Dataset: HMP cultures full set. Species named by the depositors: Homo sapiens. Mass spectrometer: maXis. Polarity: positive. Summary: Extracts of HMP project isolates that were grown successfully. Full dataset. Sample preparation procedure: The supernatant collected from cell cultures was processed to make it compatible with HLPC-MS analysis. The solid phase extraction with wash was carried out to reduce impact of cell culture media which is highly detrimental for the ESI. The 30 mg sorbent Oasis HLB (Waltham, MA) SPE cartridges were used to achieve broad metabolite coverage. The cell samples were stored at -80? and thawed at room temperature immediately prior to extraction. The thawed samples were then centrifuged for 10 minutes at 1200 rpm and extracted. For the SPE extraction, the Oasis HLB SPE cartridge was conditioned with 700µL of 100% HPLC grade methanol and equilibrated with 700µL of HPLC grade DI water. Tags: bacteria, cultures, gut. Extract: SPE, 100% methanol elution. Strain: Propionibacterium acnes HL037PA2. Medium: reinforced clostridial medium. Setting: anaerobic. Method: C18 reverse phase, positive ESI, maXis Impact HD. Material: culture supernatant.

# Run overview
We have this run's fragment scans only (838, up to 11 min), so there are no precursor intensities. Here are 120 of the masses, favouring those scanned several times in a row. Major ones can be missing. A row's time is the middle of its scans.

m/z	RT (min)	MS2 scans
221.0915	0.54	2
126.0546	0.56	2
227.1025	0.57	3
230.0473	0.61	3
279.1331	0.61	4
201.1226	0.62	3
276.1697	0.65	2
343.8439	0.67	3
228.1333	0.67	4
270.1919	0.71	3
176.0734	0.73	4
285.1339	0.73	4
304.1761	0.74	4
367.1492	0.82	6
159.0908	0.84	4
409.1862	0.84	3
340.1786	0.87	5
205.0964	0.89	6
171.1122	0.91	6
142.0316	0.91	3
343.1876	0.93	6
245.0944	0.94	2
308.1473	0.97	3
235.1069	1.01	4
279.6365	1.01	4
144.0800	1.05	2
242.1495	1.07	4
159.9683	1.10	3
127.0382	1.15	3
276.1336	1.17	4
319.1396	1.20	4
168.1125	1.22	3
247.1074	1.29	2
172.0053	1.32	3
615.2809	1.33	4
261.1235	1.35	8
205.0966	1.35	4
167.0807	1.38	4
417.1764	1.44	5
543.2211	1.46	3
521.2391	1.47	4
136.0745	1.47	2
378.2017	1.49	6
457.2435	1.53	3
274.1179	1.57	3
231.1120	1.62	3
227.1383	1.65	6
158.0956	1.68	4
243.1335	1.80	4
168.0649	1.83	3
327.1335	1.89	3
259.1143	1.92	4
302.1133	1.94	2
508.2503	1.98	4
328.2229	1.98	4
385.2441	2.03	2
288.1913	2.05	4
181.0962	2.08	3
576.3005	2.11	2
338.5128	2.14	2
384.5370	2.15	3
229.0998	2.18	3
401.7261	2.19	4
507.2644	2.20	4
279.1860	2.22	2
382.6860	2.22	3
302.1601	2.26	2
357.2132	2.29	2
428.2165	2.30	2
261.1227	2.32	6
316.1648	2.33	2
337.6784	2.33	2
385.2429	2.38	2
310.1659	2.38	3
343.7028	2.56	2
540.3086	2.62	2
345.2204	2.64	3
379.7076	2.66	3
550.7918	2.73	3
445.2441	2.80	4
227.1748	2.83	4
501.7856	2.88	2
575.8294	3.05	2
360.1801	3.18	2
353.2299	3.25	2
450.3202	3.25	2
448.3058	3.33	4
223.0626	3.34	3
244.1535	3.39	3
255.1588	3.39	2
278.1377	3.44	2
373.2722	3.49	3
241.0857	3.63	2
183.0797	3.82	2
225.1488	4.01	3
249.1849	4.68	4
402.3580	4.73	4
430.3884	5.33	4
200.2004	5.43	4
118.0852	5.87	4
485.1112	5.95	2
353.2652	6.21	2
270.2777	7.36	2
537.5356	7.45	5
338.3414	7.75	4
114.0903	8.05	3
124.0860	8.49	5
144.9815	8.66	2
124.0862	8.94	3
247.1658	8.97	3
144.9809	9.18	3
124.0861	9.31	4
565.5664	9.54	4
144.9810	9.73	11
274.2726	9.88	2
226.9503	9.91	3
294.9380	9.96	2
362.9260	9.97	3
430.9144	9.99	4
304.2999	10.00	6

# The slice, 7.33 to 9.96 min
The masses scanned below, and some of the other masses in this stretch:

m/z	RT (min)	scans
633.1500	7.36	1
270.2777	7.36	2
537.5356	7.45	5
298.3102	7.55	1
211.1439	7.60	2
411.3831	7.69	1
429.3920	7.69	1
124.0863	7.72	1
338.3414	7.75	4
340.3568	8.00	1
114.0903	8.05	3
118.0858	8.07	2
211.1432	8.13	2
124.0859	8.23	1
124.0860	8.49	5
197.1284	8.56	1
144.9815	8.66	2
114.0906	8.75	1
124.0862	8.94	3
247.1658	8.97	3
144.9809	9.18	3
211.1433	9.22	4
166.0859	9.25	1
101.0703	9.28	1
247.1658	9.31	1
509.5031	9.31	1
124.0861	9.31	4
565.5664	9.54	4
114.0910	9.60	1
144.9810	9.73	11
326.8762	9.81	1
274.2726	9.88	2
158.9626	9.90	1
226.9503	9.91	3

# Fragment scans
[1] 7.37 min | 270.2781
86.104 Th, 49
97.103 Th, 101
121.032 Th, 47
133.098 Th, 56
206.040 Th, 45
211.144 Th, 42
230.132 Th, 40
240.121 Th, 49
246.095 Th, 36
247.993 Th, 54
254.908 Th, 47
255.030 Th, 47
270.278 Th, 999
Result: Composition C17H36NO+; not identified further. This scan alone may not settle the call.

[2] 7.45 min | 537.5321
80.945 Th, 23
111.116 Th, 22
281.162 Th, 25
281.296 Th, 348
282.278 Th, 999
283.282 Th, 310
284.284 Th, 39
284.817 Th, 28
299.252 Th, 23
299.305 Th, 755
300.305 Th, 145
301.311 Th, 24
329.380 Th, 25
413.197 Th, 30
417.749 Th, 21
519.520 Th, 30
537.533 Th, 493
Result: [M+H]+ of C34H68N2O2; a weak lead is N-[2-(hexadecanoylamino)ethyl]hexadecanamide, CCCCCCCCCCCCCCCC(=O)NCCNC(=O)CCCCCCCCCCCCCCC or something close to it. Estimated probability 0.66. Class: Fatty Acyls.
Assigned peaks: 537.533: C34H69N2O2+ (precursor); 299.305: C18H39N2O+; 282.278: C18H36NO+; 281.296: C18H37N2+

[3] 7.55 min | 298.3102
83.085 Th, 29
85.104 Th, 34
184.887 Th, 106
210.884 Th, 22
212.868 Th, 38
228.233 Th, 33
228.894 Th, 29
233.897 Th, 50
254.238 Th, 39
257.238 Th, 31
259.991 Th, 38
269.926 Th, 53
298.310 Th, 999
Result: Likely formula C19H39NO ([M+H]+, ion C19H40NO+).

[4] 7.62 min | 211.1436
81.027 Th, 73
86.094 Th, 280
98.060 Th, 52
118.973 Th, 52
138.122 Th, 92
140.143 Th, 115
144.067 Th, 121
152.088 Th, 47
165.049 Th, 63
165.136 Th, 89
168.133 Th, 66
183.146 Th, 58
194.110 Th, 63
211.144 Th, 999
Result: Likely formula C11H18N2O2 ([M+H]+, ion C11H19N2O2+).

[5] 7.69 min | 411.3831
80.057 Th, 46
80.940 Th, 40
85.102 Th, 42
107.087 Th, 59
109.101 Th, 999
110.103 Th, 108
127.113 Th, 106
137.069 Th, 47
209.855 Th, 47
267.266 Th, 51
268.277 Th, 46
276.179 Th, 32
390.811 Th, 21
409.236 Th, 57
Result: Likely formula C26H50O3 ([M+H]+, ion C26H51O3+). This scan alone may not settle the call. Estimated probability 0.72.
Assigned peaks: 267.266: C18H35O+; 109.101: C8H13+; 85.102: C6H13+
Possible structures for C26H50O3 [M+H]+ (probability): 0.08 4-(oxolan-2-yl)butan-2-yl octadecanoate, CCCCCCCCCCCCCCCCCC(=O)OC(C)CCC1CCCO1; 0.07 octyl (Z,12R)-12-hydroxyoctadec-9-enoate, CCCCCCCCOC(=O)CCCCCCCC=CCC(O)CCCCCC; 0.85 something else

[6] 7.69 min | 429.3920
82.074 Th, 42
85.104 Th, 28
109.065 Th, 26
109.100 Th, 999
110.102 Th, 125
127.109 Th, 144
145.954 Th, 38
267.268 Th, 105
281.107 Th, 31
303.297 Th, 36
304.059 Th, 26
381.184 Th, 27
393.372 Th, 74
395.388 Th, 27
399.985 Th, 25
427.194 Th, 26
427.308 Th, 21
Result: Tentative composition C26H53O4+. Another ion of the same compound would help confirm this. Estimated probability 0.86.
Assigned peaks: 393.372: C26H49O2+; 267.268: C18H35O+; 109.100: C8H13+

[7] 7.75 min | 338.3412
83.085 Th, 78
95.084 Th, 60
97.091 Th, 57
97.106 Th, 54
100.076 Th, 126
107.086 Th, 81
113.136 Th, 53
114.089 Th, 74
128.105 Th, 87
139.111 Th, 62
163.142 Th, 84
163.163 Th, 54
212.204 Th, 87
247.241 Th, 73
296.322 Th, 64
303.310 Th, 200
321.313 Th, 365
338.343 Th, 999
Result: Likely the lipid FA 22:1 amide (C22H43NO, [M+H]+).

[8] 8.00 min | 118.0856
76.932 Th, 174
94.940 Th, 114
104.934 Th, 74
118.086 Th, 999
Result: Tentative composition C5H12NO2+.

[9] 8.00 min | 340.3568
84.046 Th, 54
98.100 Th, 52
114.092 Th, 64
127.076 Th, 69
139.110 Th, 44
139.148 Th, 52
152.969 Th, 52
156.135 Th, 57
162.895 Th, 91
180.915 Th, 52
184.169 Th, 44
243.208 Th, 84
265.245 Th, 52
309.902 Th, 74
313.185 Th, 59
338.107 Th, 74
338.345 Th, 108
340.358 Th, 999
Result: Tentative composition C22H46NO+. This scan alone may not settle the call.

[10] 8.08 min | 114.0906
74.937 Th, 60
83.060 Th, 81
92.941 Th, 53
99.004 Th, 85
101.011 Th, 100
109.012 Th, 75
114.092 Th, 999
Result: Composition C6H12NO+; not identified further. This scan alone may not settle the call.

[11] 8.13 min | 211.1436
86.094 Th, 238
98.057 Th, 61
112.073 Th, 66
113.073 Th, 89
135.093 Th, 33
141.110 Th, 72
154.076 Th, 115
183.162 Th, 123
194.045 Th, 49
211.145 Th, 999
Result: Tentative composition C11H19N2O2+.

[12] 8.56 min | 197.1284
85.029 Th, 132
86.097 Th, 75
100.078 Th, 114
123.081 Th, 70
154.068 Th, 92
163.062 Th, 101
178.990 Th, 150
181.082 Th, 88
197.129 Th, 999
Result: Likely formula C10H16N2O2 ([M+H]+, ion C10H17N2O2+).

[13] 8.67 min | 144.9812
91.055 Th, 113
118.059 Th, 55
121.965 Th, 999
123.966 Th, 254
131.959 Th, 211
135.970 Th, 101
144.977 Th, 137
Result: Reads as inorganic or metal-containing ion. Estimated probability 0.80.

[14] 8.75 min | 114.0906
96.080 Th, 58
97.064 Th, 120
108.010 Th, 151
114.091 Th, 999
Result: Likely formula C6H11NO ([M+H]+, ion C6H12NO+). Estimated probability 0.79.
Assigned peaks: 114.091: C6H12NO+ (precursor); 97.064: C6H9O+; 96.080: C6H10N+

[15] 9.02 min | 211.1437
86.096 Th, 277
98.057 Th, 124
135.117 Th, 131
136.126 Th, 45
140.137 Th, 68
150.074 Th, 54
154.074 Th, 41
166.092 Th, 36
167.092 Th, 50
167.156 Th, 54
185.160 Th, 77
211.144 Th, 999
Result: Likely formula C11H18N2O2 ([M+H]+, ion C11H19N2O2+). Estimated probability 0.73.
Assigned peaks: 211.144: C11H19N2O2+ (precursor); 167.092: C9H13NO2+•; 154.074: C7H10N2O2+•; 135.117: C10H15+; 86.096: C5H12N+

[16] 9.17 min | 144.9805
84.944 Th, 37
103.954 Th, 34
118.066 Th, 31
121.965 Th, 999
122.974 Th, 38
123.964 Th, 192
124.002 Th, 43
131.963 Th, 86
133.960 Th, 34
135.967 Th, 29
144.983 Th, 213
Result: Reads as inorganic or metal-containing ion. Estimated probability 0.80.

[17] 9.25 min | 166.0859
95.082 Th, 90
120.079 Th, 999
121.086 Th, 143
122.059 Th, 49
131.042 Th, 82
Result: Losses from the precursor: CH2O2 to 120.079. Formula: undetermined. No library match.

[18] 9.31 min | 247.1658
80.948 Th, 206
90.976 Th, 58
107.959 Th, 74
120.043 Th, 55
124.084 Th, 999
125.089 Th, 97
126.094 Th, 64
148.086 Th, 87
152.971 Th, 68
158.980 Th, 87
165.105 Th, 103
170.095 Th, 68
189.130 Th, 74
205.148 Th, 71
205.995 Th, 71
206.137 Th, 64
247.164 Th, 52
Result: Tentative composition C12H19N6+. This scan alone may not settle the call. Some main peaks are unassigned, so the spectrum may be mixed.

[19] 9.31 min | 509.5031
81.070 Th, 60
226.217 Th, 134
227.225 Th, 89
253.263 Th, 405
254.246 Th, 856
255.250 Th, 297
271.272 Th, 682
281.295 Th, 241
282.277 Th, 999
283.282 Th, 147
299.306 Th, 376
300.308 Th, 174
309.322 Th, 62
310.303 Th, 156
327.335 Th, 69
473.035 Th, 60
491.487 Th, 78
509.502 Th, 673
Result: [M+H]+ of C32H64N2O2; probably N-[2-(tetradecanoylamino)ethyl]hexadecanamide, CCCCCCCCCCCCCCCC(=O)NCCNC(=O)CCCCCCCCCCCCC or a near isomer. Estimated probability 0.75. Class: Fatty Acyls.
Assigned peaks: 509.502: C32H65N2O2+ (precursor); 327.335: C20H43N2O+; 299.306: C18H39N2O+; 282.277: C18H36NO+; 281.295: C18H37N2+; 271.272: C16H35N2O+; 254.246: C16H32NO+; 253.263: C16H33N2+; 226.217: C14H28NO+; 81.070: C6H9+

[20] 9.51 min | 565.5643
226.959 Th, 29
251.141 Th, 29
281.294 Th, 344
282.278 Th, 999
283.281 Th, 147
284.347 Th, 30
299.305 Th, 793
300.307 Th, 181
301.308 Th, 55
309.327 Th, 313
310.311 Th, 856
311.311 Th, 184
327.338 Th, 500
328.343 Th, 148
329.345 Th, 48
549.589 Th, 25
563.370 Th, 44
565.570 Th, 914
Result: [M+H]+ of C36H72N2O2; probably N-[2-(hexadecanoylamino)ethyl]octadecanamide, CCCCCCCCCCCCCCCCCC(=O)NCCNC(=O)CCCCCCCCCCCCCCC or a near isomer. Estimated probability 0.72.
Assigned peaks: 565.570: C36H73N2O2+ (precursor); 327.338: C20H43N2O+; 310.311: C20H40NO+; 309.327: C20H41N2+; 299.305: C18H39N2O+; 282.278: C18H36NO+; 281.294: C18H37N2+

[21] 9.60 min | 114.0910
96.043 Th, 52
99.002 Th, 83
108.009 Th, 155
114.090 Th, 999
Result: Composition C6H12NO+; not identified further.

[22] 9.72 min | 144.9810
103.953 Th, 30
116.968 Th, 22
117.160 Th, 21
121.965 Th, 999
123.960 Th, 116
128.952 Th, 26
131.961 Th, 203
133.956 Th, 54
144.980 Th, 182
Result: Reads as inorganic or metal-containing ion. Estimated probability 0.80.

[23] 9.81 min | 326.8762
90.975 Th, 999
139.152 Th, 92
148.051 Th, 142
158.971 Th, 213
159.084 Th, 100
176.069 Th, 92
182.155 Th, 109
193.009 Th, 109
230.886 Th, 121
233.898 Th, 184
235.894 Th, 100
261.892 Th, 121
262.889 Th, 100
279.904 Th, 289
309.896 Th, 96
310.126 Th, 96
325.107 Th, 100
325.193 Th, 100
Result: Probably not a sample metabolite as such: salt cluster ion, C2H4O4Cl2F3Na3K+. This scan alone may not settle the call. Estimated probability 0.95.

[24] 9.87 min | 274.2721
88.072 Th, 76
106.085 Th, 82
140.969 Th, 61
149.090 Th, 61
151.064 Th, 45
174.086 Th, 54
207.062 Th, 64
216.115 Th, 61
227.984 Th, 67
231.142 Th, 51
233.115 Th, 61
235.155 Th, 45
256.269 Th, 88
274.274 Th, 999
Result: Tentative composition C16H36NO2+.

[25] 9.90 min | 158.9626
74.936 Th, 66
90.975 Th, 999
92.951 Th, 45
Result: Reads as salt cluster ion. This scan alone may not settle the call. Estimated probability 0.88.

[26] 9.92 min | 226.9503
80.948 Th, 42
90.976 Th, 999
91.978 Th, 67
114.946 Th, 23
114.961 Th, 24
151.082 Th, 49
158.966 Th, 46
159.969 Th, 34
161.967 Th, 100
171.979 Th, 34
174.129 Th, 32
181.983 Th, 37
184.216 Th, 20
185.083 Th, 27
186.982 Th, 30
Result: Reads as salt cluster ion. This scan alone may not settle the call. Estimated probability 0.95.

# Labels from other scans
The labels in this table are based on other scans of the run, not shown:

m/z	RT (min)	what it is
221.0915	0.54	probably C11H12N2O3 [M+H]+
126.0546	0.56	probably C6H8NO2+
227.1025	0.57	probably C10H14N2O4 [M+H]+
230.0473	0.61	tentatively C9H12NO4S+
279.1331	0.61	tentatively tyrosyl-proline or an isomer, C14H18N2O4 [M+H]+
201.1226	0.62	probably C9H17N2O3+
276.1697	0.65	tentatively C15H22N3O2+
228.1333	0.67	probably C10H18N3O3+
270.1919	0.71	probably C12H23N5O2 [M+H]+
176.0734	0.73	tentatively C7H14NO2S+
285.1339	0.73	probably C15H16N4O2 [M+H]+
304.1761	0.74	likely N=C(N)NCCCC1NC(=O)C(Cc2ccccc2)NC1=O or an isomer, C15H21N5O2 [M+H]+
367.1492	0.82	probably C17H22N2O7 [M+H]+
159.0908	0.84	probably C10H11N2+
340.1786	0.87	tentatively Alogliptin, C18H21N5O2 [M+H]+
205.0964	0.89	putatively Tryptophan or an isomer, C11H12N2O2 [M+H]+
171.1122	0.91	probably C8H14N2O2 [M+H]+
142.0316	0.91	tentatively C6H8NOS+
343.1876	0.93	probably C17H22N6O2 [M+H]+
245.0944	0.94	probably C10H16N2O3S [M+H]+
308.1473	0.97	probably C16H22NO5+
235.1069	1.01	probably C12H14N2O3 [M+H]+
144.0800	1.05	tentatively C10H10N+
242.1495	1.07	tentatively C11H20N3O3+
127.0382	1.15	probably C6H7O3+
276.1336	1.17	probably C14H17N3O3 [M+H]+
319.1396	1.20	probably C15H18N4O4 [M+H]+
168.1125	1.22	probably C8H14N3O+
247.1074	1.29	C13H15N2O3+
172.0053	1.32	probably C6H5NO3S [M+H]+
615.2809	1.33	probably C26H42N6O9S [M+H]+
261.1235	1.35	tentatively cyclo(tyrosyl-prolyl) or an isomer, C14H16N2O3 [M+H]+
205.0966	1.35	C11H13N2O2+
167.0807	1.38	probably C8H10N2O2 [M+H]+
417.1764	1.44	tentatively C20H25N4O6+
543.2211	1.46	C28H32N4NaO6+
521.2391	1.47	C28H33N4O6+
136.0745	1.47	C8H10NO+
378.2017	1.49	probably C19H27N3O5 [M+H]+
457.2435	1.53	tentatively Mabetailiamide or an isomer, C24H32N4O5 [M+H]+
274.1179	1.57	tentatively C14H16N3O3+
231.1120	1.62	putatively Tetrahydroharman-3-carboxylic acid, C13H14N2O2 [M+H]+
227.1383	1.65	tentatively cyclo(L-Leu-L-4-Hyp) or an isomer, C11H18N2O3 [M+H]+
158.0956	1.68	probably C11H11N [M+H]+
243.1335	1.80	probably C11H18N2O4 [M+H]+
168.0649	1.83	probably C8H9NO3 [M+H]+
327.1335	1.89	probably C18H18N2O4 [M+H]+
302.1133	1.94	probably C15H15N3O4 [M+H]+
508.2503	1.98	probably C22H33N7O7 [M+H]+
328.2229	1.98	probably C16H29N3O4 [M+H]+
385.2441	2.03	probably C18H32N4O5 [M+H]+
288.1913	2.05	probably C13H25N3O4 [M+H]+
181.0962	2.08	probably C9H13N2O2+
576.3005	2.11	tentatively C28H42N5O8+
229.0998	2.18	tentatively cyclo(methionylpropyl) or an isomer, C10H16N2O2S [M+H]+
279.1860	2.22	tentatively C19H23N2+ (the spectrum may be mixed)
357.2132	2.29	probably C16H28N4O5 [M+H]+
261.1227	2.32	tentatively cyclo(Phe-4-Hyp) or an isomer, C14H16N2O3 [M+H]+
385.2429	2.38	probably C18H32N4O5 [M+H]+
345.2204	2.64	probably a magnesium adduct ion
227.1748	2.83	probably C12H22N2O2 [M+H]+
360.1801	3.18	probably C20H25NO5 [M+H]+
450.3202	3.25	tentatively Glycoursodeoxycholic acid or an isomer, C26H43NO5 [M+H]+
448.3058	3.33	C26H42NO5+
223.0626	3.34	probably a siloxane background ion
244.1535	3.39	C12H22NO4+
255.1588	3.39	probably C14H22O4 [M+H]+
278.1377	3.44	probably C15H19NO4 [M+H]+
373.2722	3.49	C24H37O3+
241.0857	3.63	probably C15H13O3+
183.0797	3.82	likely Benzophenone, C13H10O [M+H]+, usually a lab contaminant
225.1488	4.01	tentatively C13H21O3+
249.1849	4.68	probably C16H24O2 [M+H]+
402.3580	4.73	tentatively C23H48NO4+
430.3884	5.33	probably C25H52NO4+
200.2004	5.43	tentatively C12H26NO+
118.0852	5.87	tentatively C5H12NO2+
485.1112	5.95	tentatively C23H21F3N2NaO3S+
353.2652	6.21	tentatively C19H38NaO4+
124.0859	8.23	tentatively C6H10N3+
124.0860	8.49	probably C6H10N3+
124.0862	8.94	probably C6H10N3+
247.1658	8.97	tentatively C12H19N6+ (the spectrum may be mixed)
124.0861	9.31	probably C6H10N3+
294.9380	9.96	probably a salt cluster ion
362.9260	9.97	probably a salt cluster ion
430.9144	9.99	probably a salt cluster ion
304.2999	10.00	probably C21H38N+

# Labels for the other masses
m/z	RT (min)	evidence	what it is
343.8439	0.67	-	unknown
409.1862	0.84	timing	probably [2M+H]+ of the molecule that gives 205.0964 (putatively Tryptophan or an isomer)
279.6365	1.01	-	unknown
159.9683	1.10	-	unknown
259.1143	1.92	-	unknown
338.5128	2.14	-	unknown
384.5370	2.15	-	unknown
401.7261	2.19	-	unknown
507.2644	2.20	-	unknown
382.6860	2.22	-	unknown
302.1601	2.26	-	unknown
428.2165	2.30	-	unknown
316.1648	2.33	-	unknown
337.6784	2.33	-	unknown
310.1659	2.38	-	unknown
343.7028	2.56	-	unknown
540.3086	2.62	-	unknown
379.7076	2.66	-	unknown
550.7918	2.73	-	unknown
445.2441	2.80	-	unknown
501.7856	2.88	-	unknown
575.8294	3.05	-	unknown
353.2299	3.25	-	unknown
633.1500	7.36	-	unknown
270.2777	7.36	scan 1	probably C17H36NO+
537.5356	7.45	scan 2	tentatively N-[2-(hexadecanoylamino)ethyl]hexadecanamide or an isomer, C34H68N2O2 [M+H]+, usually a lab contaminant
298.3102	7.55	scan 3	probably C19H39NO [M+H]+
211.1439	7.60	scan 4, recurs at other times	probably C11H18N2O2 [M+H]+ (perhaps background, or a peak's tail)
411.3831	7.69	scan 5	probably C26H50O3 [M+H]+
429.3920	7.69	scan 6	tentatively C26H53O4+
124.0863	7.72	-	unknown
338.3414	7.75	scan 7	likely FA 22:1 amide, C22H43NO [M+H]+, usually a lab contaminant
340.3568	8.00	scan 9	tentatively C22H46NO+
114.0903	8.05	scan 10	probably C6H12NO+
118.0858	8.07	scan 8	tentatively C5H12NO2+
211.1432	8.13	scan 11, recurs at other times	tentatively C11H19N2O2+ (perhaps background, or a peak's tail)
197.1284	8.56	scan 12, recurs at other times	probably C10H16N2O2 [M+H]+ (perhaps background, or a peak's tail)
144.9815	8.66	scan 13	probably an inorganic or metal-containing ion
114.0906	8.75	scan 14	probably C6H11NO [M+H]+
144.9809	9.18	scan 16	probably an inorganic or metal-containing ion
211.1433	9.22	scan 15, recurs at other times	probably C11H18N2O2 [M+H]+ (perhaps background, or a peak's tail)
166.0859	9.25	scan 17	unknown
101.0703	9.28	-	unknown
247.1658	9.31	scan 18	tentatively C12H19N6+ (the spectrum may be mixed)
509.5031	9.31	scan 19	likely N-[2-(tetradecanoylamino)ethyl]hexadecanamide or an isomer, C32H64N2O2 [M+H]+, usually a lab contaminant
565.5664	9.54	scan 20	likely N-[2-(hexadecanoylamino)ethyl]octadecanamide or an isomer, C36H72N2O2 [M+H]+, usually a lab contaminant
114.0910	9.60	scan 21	probably C6H12NO+
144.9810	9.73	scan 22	probably an inorganic or metal-containing ion
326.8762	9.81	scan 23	probably a salt cluster ion
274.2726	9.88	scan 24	tentatively C16H36NO2+
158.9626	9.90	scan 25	probably a salt cluster ion
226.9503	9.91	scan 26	probably a salt cluster ion

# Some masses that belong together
- At 0.89 min, 2 masses probably come from one molecule, putatively Tryptophan or an isomer (C11H12N2O2): 205.0964 [M+H]+ and 409.1862 [2M+H]+.